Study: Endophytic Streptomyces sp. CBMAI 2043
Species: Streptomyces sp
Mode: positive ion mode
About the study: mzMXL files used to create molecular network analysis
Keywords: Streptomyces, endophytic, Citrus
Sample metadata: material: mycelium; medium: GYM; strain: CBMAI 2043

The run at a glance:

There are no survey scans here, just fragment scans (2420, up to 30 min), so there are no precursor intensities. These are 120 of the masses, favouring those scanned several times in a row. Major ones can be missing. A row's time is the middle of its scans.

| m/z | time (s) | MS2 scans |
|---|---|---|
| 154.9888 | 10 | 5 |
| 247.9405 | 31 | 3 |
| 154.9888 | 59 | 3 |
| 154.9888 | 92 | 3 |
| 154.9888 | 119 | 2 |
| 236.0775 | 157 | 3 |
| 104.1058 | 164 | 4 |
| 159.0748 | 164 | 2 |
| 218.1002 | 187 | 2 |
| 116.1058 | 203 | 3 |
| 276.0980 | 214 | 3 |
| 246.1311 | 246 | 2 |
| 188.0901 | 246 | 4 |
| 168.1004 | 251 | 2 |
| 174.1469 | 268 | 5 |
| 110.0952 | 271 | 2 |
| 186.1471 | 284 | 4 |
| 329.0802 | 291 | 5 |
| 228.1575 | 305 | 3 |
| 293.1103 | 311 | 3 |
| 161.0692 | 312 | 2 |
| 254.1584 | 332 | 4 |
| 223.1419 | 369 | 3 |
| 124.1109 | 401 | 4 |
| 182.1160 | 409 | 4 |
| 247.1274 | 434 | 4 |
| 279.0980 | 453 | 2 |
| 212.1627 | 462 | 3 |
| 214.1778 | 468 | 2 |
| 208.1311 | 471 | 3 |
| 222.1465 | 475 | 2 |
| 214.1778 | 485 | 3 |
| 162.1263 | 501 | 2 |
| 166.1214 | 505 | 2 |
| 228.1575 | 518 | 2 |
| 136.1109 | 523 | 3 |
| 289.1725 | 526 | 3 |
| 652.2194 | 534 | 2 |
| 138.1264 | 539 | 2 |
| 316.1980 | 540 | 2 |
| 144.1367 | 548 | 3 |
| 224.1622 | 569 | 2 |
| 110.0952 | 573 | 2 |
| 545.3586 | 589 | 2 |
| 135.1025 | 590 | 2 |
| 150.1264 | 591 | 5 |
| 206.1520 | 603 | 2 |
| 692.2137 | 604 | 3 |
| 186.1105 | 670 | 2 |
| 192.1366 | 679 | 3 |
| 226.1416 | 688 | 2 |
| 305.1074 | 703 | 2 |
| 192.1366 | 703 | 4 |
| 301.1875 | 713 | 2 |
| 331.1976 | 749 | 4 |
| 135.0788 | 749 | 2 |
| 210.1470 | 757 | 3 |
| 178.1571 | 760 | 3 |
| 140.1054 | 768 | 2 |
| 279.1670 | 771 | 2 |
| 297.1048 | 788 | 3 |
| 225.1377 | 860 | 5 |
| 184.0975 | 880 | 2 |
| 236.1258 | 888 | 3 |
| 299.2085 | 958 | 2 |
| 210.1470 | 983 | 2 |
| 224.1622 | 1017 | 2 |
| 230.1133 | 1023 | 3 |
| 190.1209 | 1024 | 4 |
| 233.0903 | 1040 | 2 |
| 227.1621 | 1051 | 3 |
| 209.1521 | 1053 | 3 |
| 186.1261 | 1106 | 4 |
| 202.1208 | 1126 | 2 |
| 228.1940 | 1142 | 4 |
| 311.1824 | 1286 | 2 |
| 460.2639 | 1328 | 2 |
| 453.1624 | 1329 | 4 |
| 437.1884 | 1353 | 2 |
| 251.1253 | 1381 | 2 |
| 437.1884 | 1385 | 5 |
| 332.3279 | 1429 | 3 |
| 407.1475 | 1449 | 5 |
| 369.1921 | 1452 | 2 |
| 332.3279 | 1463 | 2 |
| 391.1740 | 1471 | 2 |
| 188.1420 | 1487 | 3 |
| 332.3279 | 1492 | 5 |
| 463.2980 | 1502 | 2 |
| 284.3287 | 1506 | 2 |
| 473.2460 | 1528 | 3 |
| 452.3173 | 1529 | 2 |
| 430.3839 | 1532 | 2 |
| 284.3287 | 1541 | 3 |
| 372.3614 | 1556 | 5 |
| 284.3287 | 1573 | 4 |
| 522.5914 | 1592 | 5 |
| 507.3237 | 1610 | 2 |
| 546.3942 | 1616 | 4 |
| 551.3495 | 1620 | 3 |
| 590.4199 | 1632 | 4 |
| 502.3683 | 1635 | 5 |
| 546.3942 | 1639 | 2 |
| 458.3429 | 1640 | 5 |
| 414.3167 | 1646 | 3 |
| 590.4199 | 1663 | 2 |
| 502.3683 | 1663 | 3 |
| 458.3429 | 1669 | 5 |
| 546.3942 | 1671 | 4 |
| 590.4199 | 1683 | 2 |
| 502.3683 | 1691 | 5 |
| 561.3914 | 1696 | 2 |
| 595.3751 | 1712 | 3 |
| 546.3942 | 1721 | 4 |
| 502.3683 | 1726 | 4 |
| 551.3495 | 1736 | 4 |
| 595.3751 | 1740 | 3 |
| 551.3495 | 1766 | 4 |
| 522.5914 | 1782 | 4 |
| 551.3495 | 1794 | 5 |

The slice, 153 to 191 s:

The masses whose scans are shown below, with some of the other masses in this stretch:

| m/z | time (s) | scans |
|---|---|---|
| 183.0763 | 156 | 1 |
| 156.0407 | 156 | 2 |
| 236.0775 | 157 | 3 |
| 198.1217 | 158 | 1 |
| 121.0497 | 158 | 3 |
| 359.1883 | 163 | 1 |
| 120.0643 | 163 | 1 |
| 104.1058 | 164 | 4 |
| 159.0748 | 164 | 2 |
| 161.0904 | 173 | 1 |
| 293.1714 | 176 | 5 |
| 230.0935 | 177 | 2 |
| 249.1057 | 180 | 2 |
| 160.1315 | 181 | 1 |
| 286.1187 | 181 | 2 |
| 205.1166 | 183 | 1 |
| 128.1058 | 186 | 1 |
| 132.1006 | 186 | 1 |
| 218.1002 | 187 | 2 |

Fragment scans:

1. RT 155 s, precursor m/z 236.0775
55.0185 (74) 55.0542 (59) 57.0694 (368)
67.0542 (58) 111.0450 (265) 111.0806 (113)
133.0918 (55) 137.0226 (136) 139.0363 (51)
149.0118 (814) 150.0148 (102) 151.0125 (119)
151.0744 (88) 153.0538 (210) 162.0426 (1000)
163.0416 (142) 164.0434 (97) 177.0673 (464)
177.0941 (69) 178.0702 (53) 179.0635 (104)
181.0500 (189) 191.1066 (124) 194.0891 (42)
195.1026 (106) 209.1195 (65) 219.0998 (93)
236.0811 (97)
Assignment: [M+K]+ of C9H15N3O2; best candidate, uncertain: Hercynine, C[N+](C)(C)C(Cc1cnc[nH]1)C(=O)[O-]. Another ion of the same compound would help confirm this.
Peak formulas, by exact mass:
- 55.0185 C3H3O+
- 55.0542 C4H7+
- 57.0694 C4H9+
- 67.0542 C5H7+
- 111.0450 C6H7O2+
- 111.0806 C7H11O+
- 149.0118 C5H6KN2O+ (C4H9NO lost)
- 162.0426 C6H9KN3+ (C3H6O2 lost)
- 236.0811 C9H15KN3O2+ precursor

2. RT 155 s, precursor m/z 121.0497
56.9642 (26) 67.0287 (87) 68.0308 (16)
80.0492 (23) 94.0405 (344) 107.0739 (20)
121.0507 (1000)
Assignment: [M+H]+ of C5H4N4; best candidate, uncertain: Purine, c1ncc2nc[nH]c2n1.
Chance of each structure for C5H4N4 [M+H]+:
- 0.70 Purine, c1ncc2nc[nH]c2n1
- 0.03 2,4,7,8-tetrazabicyclo[4.2.1]nona-1(8),2,4,6(9)-tetraene, C1=NC=Nc2cc1[nH]n2
- 0.27 none of these
Peak formulas, by exact mass:
- 67.0287 C3H3N2+ (C2H2N2 lost)
- 94.0405 C4H4N3+ (HCN lost)
- 121.0507 C5H5N4+ precursor

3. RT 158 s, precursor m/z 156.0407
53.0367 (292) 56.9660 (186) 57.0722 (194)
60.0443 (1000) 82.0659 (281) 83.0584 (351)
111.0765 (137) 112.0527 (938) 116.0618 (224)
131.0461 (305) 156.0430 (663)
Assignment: Composition C3H11NO4P+; not identified further. A better scan would help confirm this.

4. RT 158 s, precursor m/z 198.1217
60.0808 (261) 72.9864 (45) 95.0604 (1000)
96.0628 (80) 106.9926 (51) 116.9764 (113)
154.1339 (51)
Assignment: Appears at about the same time as scan 1, and the two masses fit one molecule, C9H15N3O2, as [M+K]+ there and [M+H]+ here. Likely Hercynine, C[N+](C)(C)C(Cc1cnc[nH]1)C(=O)[O-] (C9H15N3O2, [M+H]+).
Chance of each structure for C9H15N3O2 [M+H]+:
- 0.78 Hercynine, C[N+](C)(C)C(Cc1cnc[nH]1)C(=O)[O-]
- 0.22 none of these
Peak formulas, by exact mass:
- 60.0808 C3H10N+ protonated trimethylamine
- 95.0604 C5H7N2+
- 154.1339 C8H16N3+ (CO2 lost)

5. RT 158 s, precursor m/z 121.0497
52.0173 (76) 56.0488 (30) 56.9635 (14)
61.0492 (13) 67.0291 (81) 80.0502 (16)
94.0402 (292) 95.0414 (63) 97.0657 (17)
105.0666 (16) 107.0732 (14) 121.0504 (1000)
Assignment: [M+H]+ of C5H4N4; best candidate, uncertain: Purine, c1ncc2nc[nH]c2n1. A better scan would help confirm this.
Chance of each structure for C5H4N4 [M+H]+:
- 0.52 Purine, c1ncc2nc[nH]c2n1
- 0.10 2,4,7,8-tetrazabicyclo[4.2.1]nona-1(8),2,4,6(9)-tetraene, C1=NC=Nc2cc1[nH]n2
- 0.03 2-(1H-azirin-2-yl)-1,3,5-triazine, C1=C(c2ncncn2)N1
- 0.35 none of these
Peak formulas, by exact mass:
- 52.0173 C3H2N+ (C2H3N3 lost)
- 67.0291 C3H3N2+ (C2H2N2 lost)
- 94.0402 C4H4N3+ (HCN lost)
- 121.0504 C5H5N4+ precursor

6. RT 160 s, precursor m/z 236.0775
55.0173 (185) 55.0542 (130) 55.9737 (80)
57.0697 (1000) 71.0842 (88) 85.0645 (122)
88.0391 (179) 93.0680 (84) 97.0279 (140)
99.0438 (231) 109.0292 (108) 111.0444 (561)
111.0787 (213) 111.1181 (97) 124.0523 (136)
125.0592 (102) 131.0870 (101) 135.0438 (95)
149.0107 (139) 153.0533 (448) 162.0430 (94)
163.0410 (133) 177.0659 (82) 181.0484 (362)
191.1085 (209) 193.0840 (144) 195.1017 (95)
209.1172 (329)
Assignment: Appears at about the same time as scan 4, and together they fit one molecule, C9H15N3O2, as [M+H]+ there and [M+K]+ here. [M+K]+ of C9H15N3O2; best candidate, uncertain: Hercynine, C[N+](C)(C)C(Cc1cnc[nH]1)C(=O)[O-]. Another ion of the same compound would help confirm this.
Peak formulas, by exact mass:
- 55.0173 C3H3O+
- 55.0542 C4H7+
- 57.0697 C4H9+
- 85.0645 C5H9O+
- 88.0391 C3H6NO2+
- 97.0279 C5H5O2+
- 99.0438 C5H7O2+
- 109.0292 C6H5O2+
- 111.0444 C6H7O2+
- 124.0523 C5H11KN+
- 125.0592 C7H9O2+
- 135.0438 C8H7O2+
- 149.0107 C5H6KN2O+ (C4H9NO lost)
- 162.0430 C6H9KN3+ (C3H6O2 lost)

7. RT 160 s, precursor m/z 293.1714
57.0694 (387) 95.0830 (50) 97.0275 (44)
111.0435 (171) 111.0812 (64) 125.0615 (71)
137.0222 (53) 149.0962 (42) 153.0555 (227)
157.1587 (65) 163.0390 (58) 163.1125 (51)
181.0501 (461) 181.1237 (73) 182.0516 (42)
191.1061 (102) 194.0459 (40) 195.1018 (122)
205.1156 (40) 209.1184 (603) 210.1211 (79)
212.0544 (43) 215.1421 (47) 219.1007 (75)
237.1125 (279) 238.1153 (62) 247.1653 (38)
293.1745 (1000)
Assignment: Tentative composition C17H25O4+. A better scan would help confirm this.
Peak formulas, by exact mass:
- 57.0694 C4H9+
- 97.0275 C5H5O2+
- 111.0435 C6H7O2+
- 111.0812 C7H11O+
- 149.0962 C10H13O+
- 153.0555 C8H9O3+
- 157.1587 C10H21O+
- 163.0390 C9H7O3+
- 163.1125 C11H15O+
- 181.0501 C9H9O4+
- 191.1061 C12H15O2+
- 195.1018 C11H15O3+ (C6H10O lost)
- 209.1184 C12H17O3+ (C5H8O lost)
- 215.1421 C15H19O+ (C2H6O3 lost)
- 219.1007 C13H15O3+ (C4H10O lost)
- 237.1125 C13H17O4+ (C4H8 lost)
- 293.1745 C17H25O4+ precursor

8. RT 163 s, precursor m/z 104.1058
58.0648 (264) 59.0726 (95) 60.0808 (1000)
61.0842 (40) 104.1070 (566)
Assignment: Best structure, with high confidence: Choline, C[N+](C)(C)CCO (C5H14NO, [M]+).
Chance of each structure for C5H14NO [M]+:
- 0.93 Choline, C[N+](C)(C)CCO
- 0.07 none of these
Peak formulas, by exact mass:
- 58.0648 C3H8N+ dimethyliminium
- 60.0808 C3H10N+ protonated trimethylamine
- 104.1070 C5H14NO+ precursor

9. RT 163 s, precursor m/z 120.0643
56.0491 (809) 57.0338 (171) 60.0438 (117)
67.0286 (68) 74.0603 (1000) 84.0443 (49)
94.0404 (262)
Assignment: [M+H]+ of C4H9NO3; best candidate, uncertain: threonine, CC(O)C(N)C(=O)O.
Chance of each structure for C4H9NO3 [M+H]+:
- 0.59 threonine, CC(O)C(N)C(=O)O
- 0.04 N-(1,1-dihydroxypropan-2-yl)formamide, CC(NC=O)C(O)O
- 0.03 N-(1,2-dihydroxypropyl)formamide, CC(O)C(O)NC=O
- 0.34 none of these
Peak formulas, by exact mass:
- 56.0491 C3H6N+ (CH2O2 + H2O lost)
- 57.0338 C3H5O+ (CH5NO2 lost)
- 60.0438 C2H6NO+ (C2H4O2 lost)
- 74.0603 C3H8NO+ (CH2O2 lost)
- 84.0443 C4H6NO+ (2 H2O lost)

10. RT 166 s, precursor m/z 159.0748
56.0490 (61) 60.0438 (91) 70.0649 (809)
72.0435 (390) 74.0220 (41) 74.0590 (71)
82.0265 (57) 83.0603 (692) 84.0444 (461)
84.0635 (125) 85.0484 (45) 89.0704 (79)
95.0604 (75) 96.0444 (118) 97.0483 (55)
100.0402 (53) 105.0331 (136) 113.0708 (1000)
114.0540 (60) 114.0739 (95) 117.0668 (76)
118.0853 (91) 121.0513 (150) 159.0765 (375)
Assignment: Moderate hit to 5-hydroxyectoine, CC1=NC(C(=O)O)C(O)CN1; C6H10N2O3 as [M+H]+. The formula is firmer than the structure.
Peak formulas, by exact mass:
- 56.0490 C3H6N+
- 60.0438 C2H6NO+ (C4H5NO2 lost)
- 72.0435 C3H6NO+ (C3H5NO2 lost)
- 83.0603 C4H7N2+ (C2H4O3 lost)
- 84.0444 C4H6NO+ (C2H5NO2 lost)
- 89.0704 C3H9N2O+ (C3H2O2 lost)
- 95.0604 C5H7N2+ (CH2O2 + H2O lost)
- 96.0444 C5H6NO+ (CH5NO2 lost)
- 100.0402 C4H6NO2+ (C2H5NO lost)
- 113.0708 C5H9N2O+ (CH2O2 lost)
- 117.0668 C4H9N2O2+ (C2H2O lost)
- 159.0765 C6H11N2O3+ precursor

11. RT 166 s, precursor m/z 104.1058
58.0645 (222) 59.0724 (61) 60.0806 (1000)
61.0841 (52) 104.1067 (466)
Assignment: Best structure, with high confidence: Choline, C[N+](C)(C)CCO (C5H14NO, [M]+). Likely class: Organonitrogen compounds.
Chance of each structure for C5H14NO [M]+:
- 0.92 Choline, C[N+](C)(C)CCO
- 0.08 none of these
Peak formulas, by exact mass:
- 58.0645 C3H8N+ dimethyliminium
- 60.0806 C3H10N+ protonated trimethylamine
- 104.1067 C5H14NO+ precursor

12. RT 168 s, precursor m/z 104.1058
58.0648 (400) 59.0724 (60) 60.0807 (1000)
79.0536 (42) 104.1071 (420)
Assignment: Likely Choline, C[N+](C)(C)CCO (C5H14NO, [M]+). Likely class: Organonitrogen compounds.
Chance of each structure for C5H14NO [M]+:
- 0.90 Choline, C[N+](C)(C)CCO
- 0.10 none of these
Peak formulas, by exact mass:
- 58.0648 C3H8N+ dimethyliminium
- 60.0807 C3H10N+ protonated trimethylamine
- 104.1071 C5H14NO+ precursor

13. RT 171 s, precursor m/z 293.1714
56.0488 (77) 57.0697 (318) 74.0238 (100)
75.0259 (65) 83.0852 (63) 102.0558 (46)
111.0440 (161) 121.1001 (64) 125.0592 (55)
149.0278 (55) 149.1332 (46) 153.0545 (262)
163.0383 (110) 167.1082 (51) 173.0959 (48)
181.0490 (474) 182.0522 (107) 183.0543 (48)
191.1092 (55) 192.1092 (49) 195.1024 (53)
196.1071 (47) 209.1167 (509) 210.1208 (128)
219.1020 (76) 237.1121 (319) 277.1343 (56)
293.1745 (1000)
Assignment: Tentative composition C17H25O4+. A better scan would help confirm this.
Peak formulas, by exact mass:
- 57.0697 C4H9+
- 83.0852 C6H11+
- 111.0440 C6H7O2+
- 125.0592 C7H9O2+
- 149.1332 C11H17+
- 153.0545 C8H9O3+
- 163.0383 C9H7O3+
- 173.0959 C12H13O+
- 181.0490 C9H9O4+
- 195.1024 C11H15O3+ (C6H10O lost)
- 209.1167 C12H17O3+ (C5H8O lost)
- 219.1020 C13H15O3+ (C4H10O lost)
- 237.1121 C13H17O4+ (C4H8 lost)
- 293.1745 C17H25O4+ precursor

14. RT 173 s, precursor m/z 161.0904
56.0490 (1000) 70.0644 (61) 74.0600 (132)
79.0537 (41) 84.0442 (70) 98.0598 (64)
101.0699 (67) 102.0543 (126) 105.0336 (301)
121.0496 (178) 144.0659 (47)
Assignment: C6H13N2O3+; most likely C6H12N2O3 as [M+H]+. No structure assigned.
Peak formulas, by exact mass:
- 56.0490 C3H6N+
- 70.0644 C4H8N+ (C2H5NO3 lost)
- 74.0600 C3H8NO+ (C3H5NO2 lost)
- 84.0442 C4H6NO+ (C2H7NO2 lost)
- 98.0598 C5H8NO+ (CH5NO2 lost)
- 102.0543 C4H8NO2+ (C2H5NO lost)
- 144.0659 C6H10NO3+ (NH3 lost)

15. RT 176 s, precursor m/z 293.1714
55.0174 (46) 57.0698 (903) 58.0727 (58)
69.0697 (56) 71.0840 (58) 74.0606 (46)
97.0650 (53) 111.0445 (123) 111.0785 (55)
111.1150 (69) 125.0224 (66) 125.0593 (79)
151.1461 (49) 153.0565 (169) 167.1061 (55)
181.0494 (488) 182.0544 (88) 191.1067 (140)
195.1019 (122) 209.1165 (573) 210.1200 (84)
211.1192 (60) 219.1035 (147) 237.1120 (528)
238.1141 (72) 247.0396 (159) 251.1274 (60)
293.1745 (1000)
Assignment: Tentative composition C17H25O4+. A better scan would help confirm this.
Peak formulas, by exact mass:
- 55.0174 C3H3O+
- 57.0698 C4H9+
- 69.0697 C5H9+
- 97.0650 C6H9O+
- 111.0445 C6H7O2+
- 125.0224 C6H5O3+
- 125.0593 C7H9O2+
- 167.1061 C10H15O2+
- 181.0494 C9H9O4+
- 191.1067 C12H15O2+
- 195.1019 C11H15O3+ (C6H10O lost)
- 209.1165 C12H17O3+ (C5H8O lost)
- 237.1120 C13H17O4+ (C4H8 lost)
- 251.1274 C14H19O4+ (C3H6 lost)
- 293.1745 C17H25O4+ precursor

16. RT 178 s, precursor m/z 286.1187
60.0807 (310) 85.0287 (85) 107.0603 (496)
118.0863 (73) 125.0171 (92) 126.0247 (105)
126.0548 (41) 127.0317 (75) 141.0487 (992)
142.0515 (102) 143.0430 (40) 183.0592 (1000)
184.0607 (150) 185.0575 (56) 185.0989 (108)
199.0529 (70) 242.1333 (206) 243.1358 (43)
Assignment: Ranked ion formulas (unconfirmed): C12H20N3O3S+ 0.12. Low-mass fragments fit 118.0863 C5H12NO2+, 107.0603 C6H7N2+, 85.0287 C4H5O2+, 60.0807 C3H10N+.

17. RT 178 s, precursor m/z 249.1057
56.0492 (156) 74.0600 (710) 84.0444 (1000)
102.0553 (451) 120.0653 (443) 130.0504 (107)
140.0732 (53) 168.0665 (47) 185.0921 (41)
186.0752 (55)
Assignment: Likely gamma-glutamylthreonine, CC(O)C(NC(=O)CCC(N)C(=O)O)C(=O)O (C9H16N2O6, [M+H]+). Likely class: Carboxylic acids and derivatives.
Chance of each structure for C9H16N2O6 [M+H]+:
- 0.76 gamma-glutamylthreonine, CC(O)C(NC(=O)CCC(N)C(=O)O)C(=O)O
- 0.24 none of these
Peak formulas, by exact mass:
- 56.0492 C3H6N+
- 74.0600 C3H8NO+
- 84.0444 C4H6NO+
- 102.0553 C4H8NO2+ (*CCC(N)C(=O)O)
- 120.0653 C4H10NO3+ (*NC(C(=O)O)C(C)O)
- 130.0504 C5H8NO3+ (*C(=O)CCC(N)C(=O)O)
- 168.0665 C8H10NO3+
- 185.0921 C8H13N2O3+ (CH2O2 + H2O lost)
- 186.0752 C8H12NO4+ (CH5NO2 lost)

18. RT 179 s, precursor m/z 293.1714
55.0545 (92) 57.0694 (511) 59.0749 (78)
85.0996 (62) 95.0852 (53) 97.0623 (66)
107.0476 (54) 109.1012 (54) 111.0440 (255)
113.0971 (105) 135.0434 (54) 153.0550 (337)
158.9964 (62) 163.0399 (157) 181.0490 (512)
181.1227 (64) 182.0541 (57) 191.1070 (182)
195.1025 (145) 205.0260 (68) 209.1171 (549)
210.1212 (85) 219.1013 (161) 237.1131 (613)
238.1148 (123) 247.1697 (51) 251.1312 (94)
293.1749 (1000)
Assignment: Tentative composition C17H25O4+. A better scan would help confirm this.
Peak formulas, by exact mass:
- 55.0545 C4H7+
- 57.0694 C4H9+
- 95.0852 C7H11+
- 109.1012 C8H13+
- 111.0440 C6H7O2+
- 113.0971 C7H13O+
- 135.0434 C8H7O2+
- 153.0550 C8H9O3+
- 163.0399 C9H7O3+
- 181.0490 C9H9O4+
- 181.1227 C11H17O2+
- 191.1070 C12H15O2+
- 195.1025 C11H15O3+ (C6H10O lost)
- 209.1171 C12H17O3+ (C5H8O lost)
- 219.1013 C13H15O3+ (C4H10O lost)
- 237.1131 C13H17O4+ (C4H8 lost)
- 247.1697 C16H23O2+ (CH2O2 lost)
- 293.1749 C17H25O4+ precursor

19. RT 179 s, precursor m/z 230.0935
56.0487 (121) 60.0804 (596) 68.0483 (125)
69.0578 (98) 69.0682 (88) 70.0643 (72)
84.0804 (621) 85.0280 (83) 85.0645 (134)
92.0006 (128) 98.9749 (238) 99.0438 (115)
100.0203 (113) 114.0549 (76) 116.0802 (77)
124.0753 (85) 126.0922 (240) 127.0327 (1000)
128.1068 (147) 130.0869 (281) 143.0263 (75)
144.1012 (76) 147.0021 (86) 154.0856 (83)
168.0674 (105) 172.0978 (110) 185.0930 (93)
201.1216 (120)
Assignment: Composition C9H16N3O2S+; not identified further. Likely class: Carboxylic acids and derivatives.
Peak formulas, by exact mass:
- 56.0487 C3H6N+
- 60.0804 C3H10N+
- 70.0643 C4H8N+
- 84.0804 C5H10N+
- 85.0280 C4H5O2+
- 85.0645 C5H9O+
- 92.0006 C4N2O+•
- 99.0438 C5H7O2+
- 114.0549 C5H8NO2+
- 124.0753 C7H10NO+
- 126.0922 C7H12NO+
- 127.0327 C5H7N2S+
- 128.1068 C7H14NO+
- 130.0869 C6H12NO2+
- 144.1012 C7H14NO2+ (C2H2N2S lost)
- 154.0856 C8H12NO2+ (CH4N2S lost)

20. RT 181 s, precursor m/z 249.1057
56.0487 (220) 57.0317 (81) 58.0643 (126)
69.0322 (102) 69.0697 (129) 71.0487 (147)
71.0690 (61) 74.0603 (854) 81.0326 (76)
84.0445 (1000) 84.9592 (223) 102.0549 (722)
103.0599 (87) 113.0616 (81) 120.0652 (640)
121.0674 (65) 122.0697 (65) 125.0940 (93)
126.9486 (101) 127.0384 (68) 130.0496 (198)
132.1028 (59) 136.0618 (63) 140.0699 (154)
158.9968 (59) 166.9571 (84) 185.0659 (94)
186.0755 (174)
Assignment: Likely gamma-glutamylthreonine, CC(O)C(NC(=O)CCC(N)C(=O)O)C(=O)O (C9H16N2O6, [M+H]+).
Chance of each structure for C9H16N2O6 [M+H]+:
- 0.72 gamma-glutamylthreonine, CC(O)C(NC(=O)CCC(N)C(=O)O)C(=O)O
- 0.28 none of these
Peak formulas, by exact mass:
- 56.0487 C3H6N+
- 58.0643 C3H8N+
- 69.0697 C5H9+
- 71.0487 C4H7O+
- 74.0603 C3H8NO+
- 81.0326 C5H5O+
- 84.0445 C4H6NO+
- 102.0549 C4H8NO2+ (*CCC(N)C(=O)O)
- 120.0652 C4H10NO3+ (*NC(C(=O)O)C(C)O)
- 127.0384 C6H7O3+
- 130.0496 C5H8NO3+ (*C(=O)CCC(N)C(=O)O)
- 132.1028 C6H14NO2+
- 140.0699 C7H10NO2+
- 186.0755 C8H12NO4+ (CH5NO2 lost)

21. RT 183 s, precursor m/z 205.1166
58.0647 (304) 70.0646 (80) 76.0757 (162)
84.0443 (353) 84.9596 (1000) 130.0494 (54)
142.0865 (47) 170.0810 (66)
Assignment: C8H17N2O4+; most likely C8H16N2O4 as [M+H]+. No structure assigned. Some main peaks are unassigned, so the spectrum may be mixed.

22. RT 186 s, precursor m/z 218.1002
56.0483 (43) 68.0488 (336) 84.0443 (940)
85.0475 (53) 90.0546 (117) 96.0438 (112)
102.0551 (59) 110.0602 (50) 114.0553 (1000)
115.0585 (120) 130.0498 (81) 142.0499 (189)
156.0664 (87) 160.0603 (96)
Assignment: C9H16NO5+; most likely C9H15NO5 as [M+H]+. No structure assigned.
Chance of each structure for C9H15NO5 [M+H]+:
- 0.18 CC(=O)CCNC(CCC(=O)O)C(=O)O (in silico)
- 0.82 none of these
Peak formulas, by exact mass:
- 68.0488 C4H6N+
- 84.0443 C4H6NO+
- 90.0546 C3H8NO2+
- 96.0438 C5H6NO+
- 102.0551 C4H8NO2+
- 110.0602 C6H8NO+
- 114.0553 C5H8NO2+
- 130.0498 C5H8NO3+ (C4H8O2 lost)
- 142.0499 C6H8NO3+ (C3H8O2 lost)
- 156.0664 C7H10NO3+ (C2H6O2 lost)
- 160.0603 C6H10NO4+ (C3H6O lost)

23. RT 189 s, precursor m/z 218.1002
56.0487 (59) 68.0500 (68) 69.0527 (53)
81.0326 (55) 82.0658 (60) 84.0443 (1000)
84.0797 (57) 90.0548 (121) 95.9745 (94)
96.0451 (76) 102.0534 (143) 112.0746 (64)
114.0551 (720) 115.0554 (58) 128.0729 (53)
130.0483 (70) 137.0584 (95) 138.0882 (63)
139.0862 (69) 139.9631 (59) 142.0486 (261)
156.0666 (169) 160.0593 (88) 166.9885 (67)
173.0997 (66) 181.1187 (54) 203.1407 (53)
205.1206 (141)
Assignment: Tentative composition C9H16NO5+. This spectrum alone may not be enough to confirm it.
Chance of each structure for C9H15NO5 [M+H]+:
- 0.24 2-(butanoylamino)pentanedioic acid, CCCC(=O)NC(CCC(=O)O)C(=O)O
- 0.76 none of these
Peak formulas, by exact mass:
- 56.0487 C3H6N+
- 68.0500 C4H6N+
- 81.0326 C5H5O+
- 82.0658 C5H8N+
- 84.0443 C4H6NO+
- 90.0548 C3H8NO2+
- 96.0451 C5H6NO+
- 114.0551 C5H8NO2+
- 156.0666 C7H10NO3+ (C2H6O2 lost)

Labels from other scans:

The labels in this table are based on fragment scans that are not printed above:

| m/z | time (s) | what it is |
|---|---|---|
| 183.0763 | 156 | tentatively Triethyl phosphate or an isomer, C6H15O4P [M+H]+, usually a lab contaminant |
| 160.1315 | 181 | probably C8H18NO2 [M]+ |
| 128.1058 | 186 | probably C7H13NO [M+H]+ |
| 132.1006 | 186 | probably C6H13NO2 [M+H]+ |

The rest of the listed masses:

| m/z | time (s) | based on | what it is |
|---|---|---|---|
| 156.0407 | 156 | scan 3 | probably C3H11NO4P+ |
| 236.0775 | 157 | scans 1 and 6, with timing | probably [M+K]+ of the molecule that gives 198.1217 (likely Hercynine) |
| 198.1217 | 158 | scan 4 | likely Hercynine, C9H15N3O2 [M+H]+ |
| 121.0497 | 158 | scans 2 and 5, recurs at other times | tentatively Purine, C5H4N4 [M+H]+ (perhaps background, or a peak's tail) |
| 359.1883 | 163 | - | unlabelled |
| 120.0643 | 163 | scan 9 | tentatively threonine, C4H9NO3 [M+H]+ |
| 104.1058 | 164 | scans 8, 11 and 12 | Choline, C5H14NO [M]+ |
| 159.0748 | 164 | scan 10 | tentatively 5-hydroxyectoine or an isomer, C6H10N2O3 [M+H]+ |
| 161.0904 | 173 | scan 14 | probably C6H12N2O3 [M+H]+ |
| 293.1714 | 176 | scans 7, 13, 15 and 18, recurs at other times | tentatively C17H25O4+ (perhaps background, or a peak's tail) |
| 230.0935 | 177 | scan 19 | C9H16N3O2S+ |
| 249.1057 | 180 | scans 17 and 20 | likely gamma-glutamylthreonine, C9H16N2O6 [M+H]+ |
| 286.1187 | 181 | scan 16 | unlabelled |
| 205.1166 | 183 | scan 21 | probably C8H16N2O4 [M+H]+ (the spectrum may be mixed) |
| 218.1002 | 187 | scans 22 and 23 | probably C9H15NO5 [M+H]+ |

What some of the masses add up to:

- At 158 s, 2 masses probably come from one molecule, likely Hercynine (C9H15N3O2): 198.1217 [M+H]+ and 236.0775 [M+K]+.